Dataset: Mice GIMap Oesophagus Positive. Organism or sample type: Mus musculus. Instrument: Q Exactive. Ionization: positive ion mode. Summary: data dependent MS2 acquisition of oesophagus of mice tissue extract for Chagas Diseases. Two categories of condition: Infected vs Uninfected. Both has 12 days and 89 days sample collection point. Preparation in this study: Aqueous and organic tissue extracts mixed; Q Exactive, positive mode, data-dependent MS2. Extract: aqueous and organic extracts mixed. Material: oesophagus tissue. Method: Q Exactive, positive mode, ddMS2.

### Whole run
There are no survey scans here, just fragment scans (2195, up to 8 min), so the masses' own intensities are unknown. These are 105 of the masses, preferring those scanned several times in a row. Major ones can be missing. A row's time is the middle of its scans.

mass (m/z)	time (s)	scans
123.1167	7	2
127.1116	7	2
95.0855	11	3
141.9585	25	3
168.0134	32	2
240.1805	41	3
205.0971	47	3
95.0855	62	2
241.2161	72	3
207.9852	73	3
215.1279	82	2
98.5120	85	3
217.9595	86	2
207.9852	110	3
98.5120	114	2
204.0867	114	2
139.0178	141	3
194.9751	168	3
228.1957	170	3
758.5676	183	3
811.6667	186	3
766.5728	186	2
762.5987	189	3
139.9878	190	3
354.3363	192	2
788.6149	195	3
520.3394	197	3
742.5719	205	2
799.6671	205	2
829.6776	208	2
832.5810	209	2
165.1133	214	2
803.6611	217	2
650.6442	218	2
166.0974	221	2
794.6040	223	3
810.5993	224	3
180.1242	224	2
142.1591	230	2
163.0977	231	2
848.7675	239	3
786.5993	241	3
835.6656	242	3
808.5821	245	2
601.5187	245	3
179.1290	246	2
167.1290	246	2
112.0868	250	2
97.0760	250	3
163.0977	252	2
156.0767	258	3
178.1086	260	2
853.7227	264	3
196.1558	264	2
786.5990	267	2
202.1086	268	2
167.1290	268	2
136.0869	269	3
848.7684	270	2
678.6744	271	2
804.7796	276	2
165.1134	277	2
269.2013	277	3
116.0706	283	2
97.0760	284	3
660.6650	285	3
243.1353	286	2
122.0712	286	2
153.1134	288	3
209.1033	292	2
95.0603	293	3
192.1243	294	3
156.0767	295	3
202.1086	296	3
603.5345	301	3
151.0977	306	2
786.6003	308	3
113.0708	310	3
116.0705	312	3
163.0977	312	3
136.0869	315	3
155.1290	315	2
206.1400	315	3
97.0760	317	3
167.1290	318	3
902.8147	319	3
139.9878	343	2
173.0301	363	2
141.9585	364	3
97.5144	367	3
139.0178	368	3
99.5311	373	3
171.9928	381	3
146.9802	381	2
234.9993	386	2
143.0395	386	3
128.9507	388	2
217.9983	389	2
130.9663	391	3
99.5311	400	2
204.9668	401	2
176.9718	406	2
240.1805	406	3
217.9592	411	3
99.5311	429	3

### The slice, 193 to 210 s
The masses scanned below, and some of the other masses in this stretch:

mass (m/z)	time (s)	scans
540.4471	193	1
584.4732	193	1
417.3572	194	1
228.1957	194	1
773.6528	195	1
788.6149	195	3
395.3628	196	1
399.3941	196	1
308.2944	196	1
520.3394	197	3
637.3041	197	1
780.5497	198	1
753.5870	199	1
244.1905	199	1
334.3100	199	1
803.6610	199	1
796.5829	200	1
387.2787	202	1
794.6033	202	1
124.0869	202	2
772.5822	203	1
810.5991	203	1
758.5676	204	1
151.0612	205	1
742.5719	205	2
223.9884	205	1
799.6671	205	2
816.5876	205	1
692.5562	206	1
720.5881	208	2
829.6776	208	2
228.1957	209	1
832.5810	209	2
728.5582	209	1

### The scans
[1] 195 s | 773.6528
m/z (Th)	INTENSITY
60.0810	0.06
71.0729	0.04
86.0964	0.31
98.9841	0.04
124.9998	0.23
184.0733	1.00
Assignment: [M+H]+ of SM 39:1;O2, C44H89N2O6P (rule-based lipid annotation).
Annotated peaks: 184.0733 C5H15NO4P+; 124.9998 C2H6O4P+; 98.9841 H4O4P+; 86.0964 C5H12N+; 60.0810 C3H10N+

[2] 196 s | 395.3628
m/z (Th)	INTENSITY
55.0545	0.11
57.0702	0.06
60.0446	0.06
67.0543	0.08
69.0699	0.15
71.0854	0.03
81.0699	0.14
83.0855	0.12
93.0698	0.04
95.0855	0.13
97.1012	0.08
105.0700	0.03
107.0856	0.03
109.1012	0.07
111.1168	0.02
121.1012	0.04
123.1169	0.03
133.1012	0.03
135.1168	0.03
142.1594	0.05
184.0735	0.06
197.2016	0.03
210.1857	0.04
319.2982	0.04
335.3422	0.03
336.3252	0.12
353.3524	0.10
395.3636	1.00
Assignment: Neutral losses: C2H2O to 353.3524, C2H4O2 to 335.3422. Ranked ion formulas (unconfirmed): C24H47N2O2+, score 0.71. If C24H47N2O2+: peaks explained: 353.3524 C22H45N2O+, 336.3252 C22H42NO+, 335.3422 C22H43N2+, 210.1857 C13H24NO+, 197.2016 C12H25N2+, 142.1594 C9H20N+, 135.1168 C10H15+, 133.1012 C10H13+, 123.1169 C9H15+, 121.1012 C9H13+, 111.1168 C8H15+, 109.1012 C8H13+, 107.0856 C8H11+, 105.0700 C8H9+, 97.1012 C7H13+, 95.0855 C7H11+, 93.0698 C7H9+, 83.0855 C6H11+, 81.0699 C6H9+, 71.0854 C5H11+, 69.0699 C5H9+, 67.0543 C5H7+, 60.0446 C2H6NO+, 57.0702 C4H9+, 55.0545 C4H7+.

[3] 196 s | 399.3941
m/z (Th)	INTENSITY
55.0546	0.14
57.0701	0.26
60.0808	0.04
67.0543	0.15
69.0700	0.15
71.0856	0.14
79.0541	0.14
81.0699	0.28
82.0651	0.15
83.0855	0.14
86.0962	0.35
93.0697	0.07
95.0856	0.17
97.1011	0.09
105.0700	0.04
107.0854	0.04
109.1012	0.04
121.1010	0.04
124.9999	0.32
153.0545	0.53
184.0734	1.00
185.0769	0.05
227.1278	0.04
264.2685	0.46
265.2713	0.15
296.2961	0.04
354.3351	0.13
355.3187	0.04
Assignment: Fragments with one fitting formula: 153.0545 C8H9O3+, 97.1011 C7H13+, 95.0856 C7H11+, 93.0697 C7H9+, 86.0962 C5H12N+, 83.0855 C6H11+, 82.0651 C5H8N+, 81.0699 C6H9+, 79.0541 C6H7+, 71.0856 C5H11+, 69.0700 C5H9+, 67.0543 C5H7+, 57.0701 C4H9+, 55.0546 C4H7+.

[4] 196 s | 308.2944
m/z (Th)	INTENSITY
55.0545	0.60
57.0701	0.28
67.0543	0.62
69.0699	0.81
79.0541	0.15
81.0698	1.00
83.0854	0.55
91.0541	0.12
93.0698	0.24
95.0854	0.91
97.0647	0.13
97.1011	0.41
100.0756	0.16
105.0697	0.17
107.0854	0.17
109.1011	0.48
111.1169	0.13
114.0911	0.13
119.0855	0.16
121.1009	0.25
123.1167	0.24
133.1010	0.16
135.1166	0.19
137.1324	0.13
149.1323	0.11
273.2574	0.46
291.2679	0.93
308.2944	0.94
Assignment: C20H38NO+; most likely C20H37NO as [M+H]+. No structure assigned. Confidence 0.86.
Annotated peaks: 308.2944 C20H38NO+ precursor; 291.2679 C20H35O+ (loss of NH3); 273.2574 C20H33+ (loss of H2O + NH3); 149.1323 C11H17+; 137.1324 C10H17+; 135.1166 C10H15+; 133.1010 C10H13+; 123.1167 C9H15+; 121.1009 C9H13+; 119.0855 C9H11+; 114.0911 C6H12NO+; 111.1169 C8H15+; 109.1011 C8H13+; 107.0854 C8H11+; 105.0697 C8H9+; 100.0756 C5H10NO+; 97.1011 C7H13+; 97.0647 C6H9O+; 95.0854 C7H11+; 93.0698 C7H9+; 91.0541 C7H7+; 83.0854 C6H11+; 81.0698 C6H9+; 79.0541 C6H7+; 69.0699 C5H9+; 67.0543 C5H7+; 57.0701 C4H9+; 55.0545 C4H7+

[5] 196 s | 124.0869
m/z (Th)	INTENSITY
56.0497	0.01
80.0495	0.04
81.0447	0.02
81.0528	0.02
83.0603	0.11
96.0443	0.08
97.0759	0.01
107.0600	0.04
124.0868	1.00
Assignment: The ion is C6H10N3+. Confidence 1.00.
Annotated peaks: 124.0868 C6H10N3+ precursor; 107.0600 C6H7N2+ (loss of NH3); 97.0759 C5H9N2+ (loss of HCN); 83.0603 C4H7N2+ (loss of C2H3N); 81.0447 C4H5N2+ (loss of C2H5N); 80.0495 C5H6N+ (loss of CH4N2); 56.0497 C3H6N+ (loss of C3H4N2)

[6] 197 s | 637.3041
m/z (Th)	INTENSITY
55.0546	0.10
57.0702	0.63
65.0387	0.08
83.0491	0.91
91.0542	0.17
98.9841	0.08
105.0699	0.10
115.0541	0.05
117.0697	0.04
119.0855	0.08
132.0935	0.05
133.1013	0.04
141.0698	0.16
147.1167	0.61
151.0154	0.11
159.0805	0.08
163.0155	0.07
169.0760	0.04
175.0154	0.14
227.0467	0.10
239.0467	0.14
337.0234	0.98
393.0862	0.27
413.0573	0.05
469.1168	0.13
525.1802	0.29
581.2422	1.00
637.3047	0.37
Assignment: Tentative composition C33H51O8P2+. Confidence 0.66.
Annotated peaks: 637.3047 C33H51O8P2+ precursor; 581.2422 C29H43O8P2+ (loss of C4H8); 525.1802 C25H35O8P2+; 469.1168 C21H27O8P2+; 393.0862 C15H23O8P2+; 337.0234 C11H15O8P2+; 239.0467 C11H12O4P+; 227.0467 C10H12O4P+; 175.0154 C6H8O4P+; 163.0155 C5H8O4P+; 159.0805 C11H11O+; 151.0154 C4H8O4P+; 147.1167 C11H15+; 141.0698 C11H9+; 133.1013 C10H13+; 119.0855 C9H11+; 115.0541 C9H7+; 105.0699 C8H9+; 98.9841 H4O4P+; 91.0542 C7H7+; 83.0491 C5H7O+; 65.0387 C5H5+; 57.0702 C4H9+; 55.0546 C4H7+
Structure candidates for C33H50O8P2 [M+H]+, most likely first: CC(C)(C)c1ccc(OP2(=O)OCC3(CO2)COP(=O)(Oc2ccc(C(C)(C)C)cc2C(C)(C)C)OC3)c(C(C)(C)C)c1, p=0.49; not listed, p=0.51

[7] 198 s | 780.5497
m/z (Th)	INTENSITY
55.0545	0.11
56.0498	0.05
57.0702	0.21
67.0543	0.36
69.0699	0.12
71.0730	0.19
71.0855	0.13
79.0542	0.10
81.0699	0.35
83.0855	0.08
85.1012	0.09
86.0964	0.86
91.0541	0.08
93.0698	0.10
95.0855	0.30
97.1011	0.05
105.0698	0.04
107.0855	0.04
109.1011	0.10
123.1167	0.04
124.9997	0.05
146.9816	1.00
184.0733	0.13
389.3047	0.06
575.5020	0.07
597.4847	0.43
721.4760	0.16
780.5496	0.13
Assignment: C42H80NNaO8P+; most likely C42H80NO8P as [M+Na]+. No structure assigned. Confidence 0.90. Class: Glycerophospholipids.
Annotated peaks: 780.5496 C42H80NNaO8P+ precursor; 721.4760 C39H71NaO8P+ (loss of C3H9N); 389.3047 C25H41O3+; 146.9816 C2H5NaO4P+; 109.1011 C8H13+; 107.0855 C8H11+; 105.0698 C8H9+; 97.1011 C7H13+; 95.0855 C7H11+; 93.0698 C7H9+; 91.0541 C7H7+; 86.0964 C5H12N+; 85.1012 C6H13+; 83.0855 C6H11+; 81.0699 C6H9+; 79.0542 C6H7+; 71.0855 C5H11+; 69.0699 C5H9+; 67.0543 C5H7+; 57.0702 C4H9+; 56.0498 C3H6N+; 55.0545 C4H7+

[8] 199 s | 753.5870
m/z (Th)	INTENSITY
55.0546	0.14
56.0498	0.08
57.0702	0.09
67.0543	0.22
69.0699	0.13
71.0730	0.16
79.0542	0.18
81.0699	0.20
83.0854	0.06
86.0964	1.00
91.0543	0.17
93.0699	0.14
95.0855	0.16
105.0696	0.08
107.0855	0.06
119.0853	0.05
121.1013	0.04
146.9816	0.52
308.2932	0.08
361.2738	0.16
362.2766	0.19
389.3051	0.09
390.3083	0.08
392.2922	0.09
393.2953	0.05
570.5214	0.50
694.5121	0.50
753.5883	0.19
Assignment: The ion is C41H83N2NaO6P+. Confidence 0.99. Class: Sphingolipids.
Annotated peaks: 753.5883 C41H83N2NaO6P+ precursor; 570.5214 C36H69NNaO2+; 308.2932 C18H39NNaO+; 146.9816 C2H5NaO4P+; 121.1013 C9H13+; 119.0853 C9H11+; 107.0855 C8H11+; 105.0696 C8H9+; 95.0855 C7H11+; 93.0699 C7H9+; 91.0543 C7H7+; 86.0964 C5H12N+; 83.0854 C6H11+; 81.0699 C6H9+; 79.0542 C6H7+; 69.0699 C5H9+; 67.0543 C5H7+; 57.0702 C4H9+; 56.0498 C3H6N+; 55.0546 C4H7+

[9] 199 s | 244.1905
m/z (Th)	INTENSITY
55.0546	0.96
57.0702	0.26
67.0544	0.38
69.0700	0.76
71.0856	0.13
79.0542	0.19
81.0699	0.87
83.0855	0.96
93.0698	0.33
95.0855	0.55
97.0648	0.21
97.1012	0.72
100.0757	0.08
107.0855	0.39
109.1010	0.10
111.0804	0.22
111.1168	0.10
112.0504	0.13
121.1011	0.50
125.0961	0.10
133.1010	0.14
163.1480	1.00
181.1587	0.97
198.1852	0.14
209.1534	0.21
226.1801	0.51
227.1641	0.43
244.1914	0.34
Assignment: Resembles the [M+H]+ spectrum of Brassylic acid (O=C(O)CCCCCCCCCCCC(=O)O, m/z 245.1747); the precursor differs by +HN -O. So [M+H]+ of C13H25NO3. Suggests O replaced by NH (such as acid to amide). The link is tentative.
Annotated peaks: 244.1914 C13H26NO3+ precursor; 227.1641 C13H23O3+ (loss of NH3); 226.1801 C13H24NO2+ (loss of H2O); 209.1534 C13H21O2+ (loss of H2O + NH3); 198.1852 C12H24NO+ (loss of CH2O2); 181.1587 C12H21O+ (loss of CH5NO2); 163.1480 C12H19+; 125.0961 C8H13O+; 121.1011 C9H13+; 111.0804 C7H11O+; 109.1010 C8H13+; 107.0855 C8H11+; 100.0757 C5H10NO+; 97.1012 C7H13+; 97.0648 C6H9O+; 95.0855 C7H11+; 93.0698 C7H9+; 83.0855 C6H11+; 81.0699 C6H9+; 79.0542 C6H7+; 71.0856 C5H11+; 69.0700 C5H9+; 67.0544 C5H7+; 57.0702 C4H9+; 55.0546 C4H7+

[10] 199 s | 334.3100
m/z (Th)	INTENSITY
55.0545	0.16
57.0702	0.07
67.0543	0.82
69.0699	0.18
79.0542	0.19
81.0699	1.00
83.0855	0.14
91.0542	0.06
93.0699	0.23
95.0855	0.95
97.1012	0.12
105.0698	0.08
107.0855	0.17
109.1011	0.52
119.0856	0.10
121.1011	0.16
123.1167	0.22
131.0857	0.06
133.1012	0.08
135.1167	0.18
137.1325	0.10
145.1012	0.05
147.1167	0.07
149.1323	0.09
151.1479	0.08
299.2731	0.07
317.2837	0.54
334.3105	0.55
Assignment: The ion is C22H40NO+. Confidence 1.00.
Annotated peaks: 334.3105 C22H40NO+ precursor; 317.2837 C22H37O+ (loss of NH3); 299.2731 C22H35+ (loss of H2O + NH3); 151.1479 C11H19+; 149.1323 C11H17+; 147.1167 C11H15+; 145.1012 C11H13+; 137.1325 C10H17+; 135.1167 C10H15+; 133.1012 C10H13+; 131.0857 C10H11+; 123.1167 C9H15+; 121.1011 C9H13+; 119.0856 C9H11+; 109.1011 C8H13+; 107.0855 C8H11+; 105.0698 C8H9+; 97.1012 C7H13+; 95.0855 C7H11+; 93.0699 C7H9+; 91.0542 C7H7+; 83.0855 C6H11+; 81.0699 C6H9+; 79.0542 C6H7+; 69.0699 C5H9+; 67.0543 C5H7+; 57.0702 C4H9+; 55.0545 C4H7+

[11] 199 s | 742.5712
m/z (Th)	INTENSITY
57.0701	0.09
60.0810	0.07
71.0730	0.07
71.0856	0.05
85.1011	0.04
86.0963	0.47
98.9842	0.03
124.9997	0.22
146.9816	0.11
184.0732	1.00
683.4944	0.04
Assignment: The ion is C40H82NNaO7P+. Confidence 0.97. Class: Glycerophospholipids. This ion alone may not settle the call.
Annotated peaks: 146.9816 C2H5NaO4P+; 86.0963 C5H12N+; 71.0856 C5H11+; 60.0810 C3H10N+; 57.0701 C4H9+

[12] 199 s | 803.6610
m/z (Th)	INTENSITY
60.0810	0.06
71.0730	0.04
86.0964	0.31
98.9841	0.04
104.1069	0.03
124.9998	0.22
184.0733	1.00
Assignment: Fragments with one fitting formula: 86.0964 C5H12N+, 60.0810 C3H10N+.

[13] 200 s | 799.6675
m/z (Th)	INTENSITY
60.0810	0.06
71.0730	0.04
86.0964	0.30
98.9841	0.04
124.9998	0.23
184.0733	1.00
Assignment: [M+H]+ of SM 41:2;O2, C46H91N2O6P (rule-based lipid annotation).
Annotated peaks: 184.0733 C5H15NO4P+; 124.9998 C2H6O4P+; 98.9841 H4O4P+; 86.0964 C5H12N+; 60.0810 C3H10N+

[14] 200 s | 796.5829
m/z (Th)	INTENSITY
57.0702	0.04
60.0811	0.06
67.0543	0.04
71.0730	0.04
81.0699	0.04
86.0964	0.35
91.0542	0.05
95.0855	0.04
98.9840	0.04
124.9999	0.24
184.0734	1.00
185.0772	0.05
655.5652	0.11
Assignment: The ion is C45H83NO8P+. Confidence 0.94. Class: Glycerophospholipids.
Annotated peaks: 655.5652 C43H75O4+; 184.0734 C5H15NO4P+; 124.9999 C2H6O4P+; 98.9840 H4O4P+; 91.0542 C7H7+; 86.0964 C5H12N+; 67.0543 C5H7+; 60.0811 C3H10N+

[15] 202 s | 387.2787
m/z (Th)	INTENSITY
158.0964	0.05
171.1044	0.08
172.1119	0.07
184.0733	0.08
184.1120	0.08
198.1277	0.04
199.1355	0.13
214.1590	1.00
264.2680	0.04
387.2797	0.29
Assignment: [M+H]+ of C27H34N2; best candidate, uncertain: CC1=CC(C)(C)Nc2ccc(C(C)(C)c3ccc4c(c3)C(C)=CC(C)(C)N4)cc21. Confidence 0.60.
Annotated peaks: 387.2797 C27H35N2+ precursor; 214.1590 C15H20N+; 199.1355 C14H17N+•; 198.1277 C14H16N+; 184.1120 C13H14N+; 172.1119 C12H14N+; 158.0964 C11H12N+
Structure candidates for C27H34N2 [M+H]+, most likely first: CC1=CC(C)(C)Nc2ccc(C(C)(C)c3ccc4c(c3)C(C)=CC(C)(C)N4)cc21, p=0.60; CC1=CC(C)(C)Nc2cc(C(C)(C)c3ccc4c(c3)NC(C)(C)C=C4C)ccc21, p=0.07; not listed, p=0.33

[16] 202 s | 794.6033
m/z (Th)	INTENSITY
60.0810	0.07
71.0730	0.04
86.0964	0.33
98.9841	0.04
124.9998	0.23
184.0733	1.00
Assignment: ether phosphatidylcholine; PC O-38:5; C46H84NO7P; [M+H]+. Only the total of carbons and double bonds is known.
Annotated peaks: 184.0733 C5H15NO4P+; 124.9998 C2H6O4P+; 98.9841 H4O4P+; 86.0964 C5H12N+; 60.0810 C3H10N+

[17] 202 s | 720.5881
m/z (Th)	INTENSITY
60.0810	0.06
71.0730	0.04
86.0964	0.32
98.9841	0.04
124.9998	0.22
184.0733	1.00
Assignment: [M+H]+ of PC O-32:0, C40H82NO7P (rule-based lipid annotation). Only the total of carbons and double bonds is known.
Annotated peaks: 184.0733 C5H15NO4P+; 124.9998 C2H6O4P+; 86.0964 C5H12N+; 60.0810 C3H10N+

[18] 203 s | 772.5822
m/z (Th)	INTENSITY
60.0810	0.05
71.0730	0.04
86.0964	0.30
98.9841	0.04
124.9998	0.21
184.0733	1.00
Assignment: The ion is C43H83NO8P+. Confidence 0.99. Class: Glycerophospholipids.
Annotated peaks: 184.0733 C5H15NO4P+; 124.9998 C2H6O4P+; 86.0964 C5H12N+; 60.0810 C3H10N+

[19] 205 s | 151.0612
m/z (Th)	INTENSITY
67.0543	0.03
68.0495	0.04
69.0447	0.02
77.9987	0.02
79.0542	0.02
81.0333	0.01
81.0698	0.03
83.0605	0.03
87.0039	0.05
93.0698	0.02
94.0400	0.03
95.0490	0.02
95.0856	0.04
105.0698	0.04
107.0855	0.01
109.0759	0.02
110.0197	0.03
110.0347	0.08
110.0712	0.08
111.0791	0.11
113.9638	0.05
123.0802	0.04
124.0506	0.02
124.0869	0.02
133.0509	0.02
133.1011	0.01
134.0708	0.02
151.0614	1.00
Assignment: The ion is C6H7N4O+. A better scan would help confirm this.

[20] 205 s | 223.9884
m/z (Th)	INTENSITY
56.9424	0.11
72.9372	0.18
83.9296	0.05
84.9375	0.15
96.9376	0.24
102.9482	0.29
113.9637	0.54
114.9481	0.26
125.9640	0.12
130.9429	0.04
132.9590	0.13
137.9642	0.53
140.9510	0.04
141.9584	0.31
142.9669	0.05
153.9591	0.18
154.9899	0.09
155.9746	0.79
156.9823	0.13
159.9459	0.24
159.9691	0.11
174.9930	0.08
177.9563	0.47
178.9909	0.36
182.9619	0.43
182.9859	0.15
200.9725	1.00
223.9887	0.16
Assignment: Reads as inorganic or metal-containing ion. Confidence 0.80.

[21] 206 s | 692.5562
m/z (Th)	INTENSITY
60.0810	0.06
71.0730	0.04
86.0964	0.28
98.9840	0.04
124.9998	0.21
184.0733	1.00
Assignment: Level 3: PC O-30:0 | C38H78NO7P | [M+H]+.
Annotated peaks: 184.0733 C5H15NO4P+; 124.9998 C2H6O4P+; 86.0964 C5H12N+; 60.0810 C3H10N+

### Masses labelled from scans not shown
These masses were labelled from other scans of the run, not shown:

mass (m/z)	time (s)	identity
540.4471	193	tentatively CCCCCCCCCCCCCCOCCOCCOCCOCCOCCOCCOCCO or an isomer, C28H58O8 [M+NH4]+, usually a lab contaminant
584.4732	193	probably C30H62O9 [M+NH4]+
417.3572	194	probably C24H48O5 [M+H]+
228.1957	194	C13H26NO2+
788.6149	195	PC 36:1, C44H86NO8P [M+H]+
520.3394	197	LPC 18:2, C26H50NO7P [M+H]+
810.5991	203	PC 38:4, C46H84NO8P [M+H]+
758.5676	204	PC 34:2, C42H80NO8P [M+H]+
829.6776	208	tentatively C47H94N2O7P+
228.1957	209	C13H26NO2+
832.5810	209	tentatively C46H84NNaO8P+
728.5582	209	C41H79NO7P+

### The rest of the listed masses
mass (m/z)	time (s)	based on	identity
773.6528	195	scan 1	SM 39:1;O2, C44H89N2O6P [M+H]+
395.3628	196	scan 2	unlabelled
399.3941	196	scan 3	unlabelled
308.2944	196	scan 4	probably C20H37NO [M+H]+
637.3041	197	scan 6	tentatively C33H51O8P2+
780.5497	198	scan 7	probably C42H80NO8P [M+Na]+
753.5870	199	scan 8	C41H83N2NaO6P+
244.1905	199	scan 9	probably C13H25NO3 [M+H]+
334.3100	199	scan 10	C22H40NO+
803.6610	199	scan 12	unlabelled
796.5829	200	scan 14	C45H83NO8P+
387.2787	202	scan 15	tentatively CC1=CC(C)(C)Nc2ccc(C(C)(C)c3ccc4c(c3)C(C)=CC(C)(C)N4)cc21, C27H34N2 [M+H]+, usually a lab contaminant
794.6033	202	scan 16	PC O-38:5, C46H84NO7P [M+H]+
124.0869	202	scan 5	C6H10N3+
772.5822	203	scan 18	C43H83NO8P+
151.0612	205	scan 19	probably C6H7N4O+
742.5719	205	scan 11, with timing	probably [M+Na]+ of the molecule that gives 720.5881 (PC O-32:0)
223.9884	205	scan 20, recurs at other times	probably an inorganic or metal-containing ion (perhaps background, or a peak's tail)
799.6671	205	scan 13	SM 41:2;O2, C46H91N2O6P [M+H]+
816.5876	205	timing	probably [M+Na]+ of the molecule that gives 794.6033 (PC O-38:5)
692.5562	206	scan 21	PC O-30:0, C38H78NO7P [M+H]+
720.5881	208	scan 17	PC O-32:0, C40H82NO7P [M+H]+

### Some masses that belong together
- At 202 s, 2 masses probably come from one molecule, PC O-38:5 (C46H84NO7P): 794.6033 [M+H]+ and 816.5876 [M+Na]+.
- At 208 s, 2 masses probably come from one molecule, PC O-32:0 (C40H82NO7P): 720.5881 [M+H]+ and 742.5719 [M+Na]+.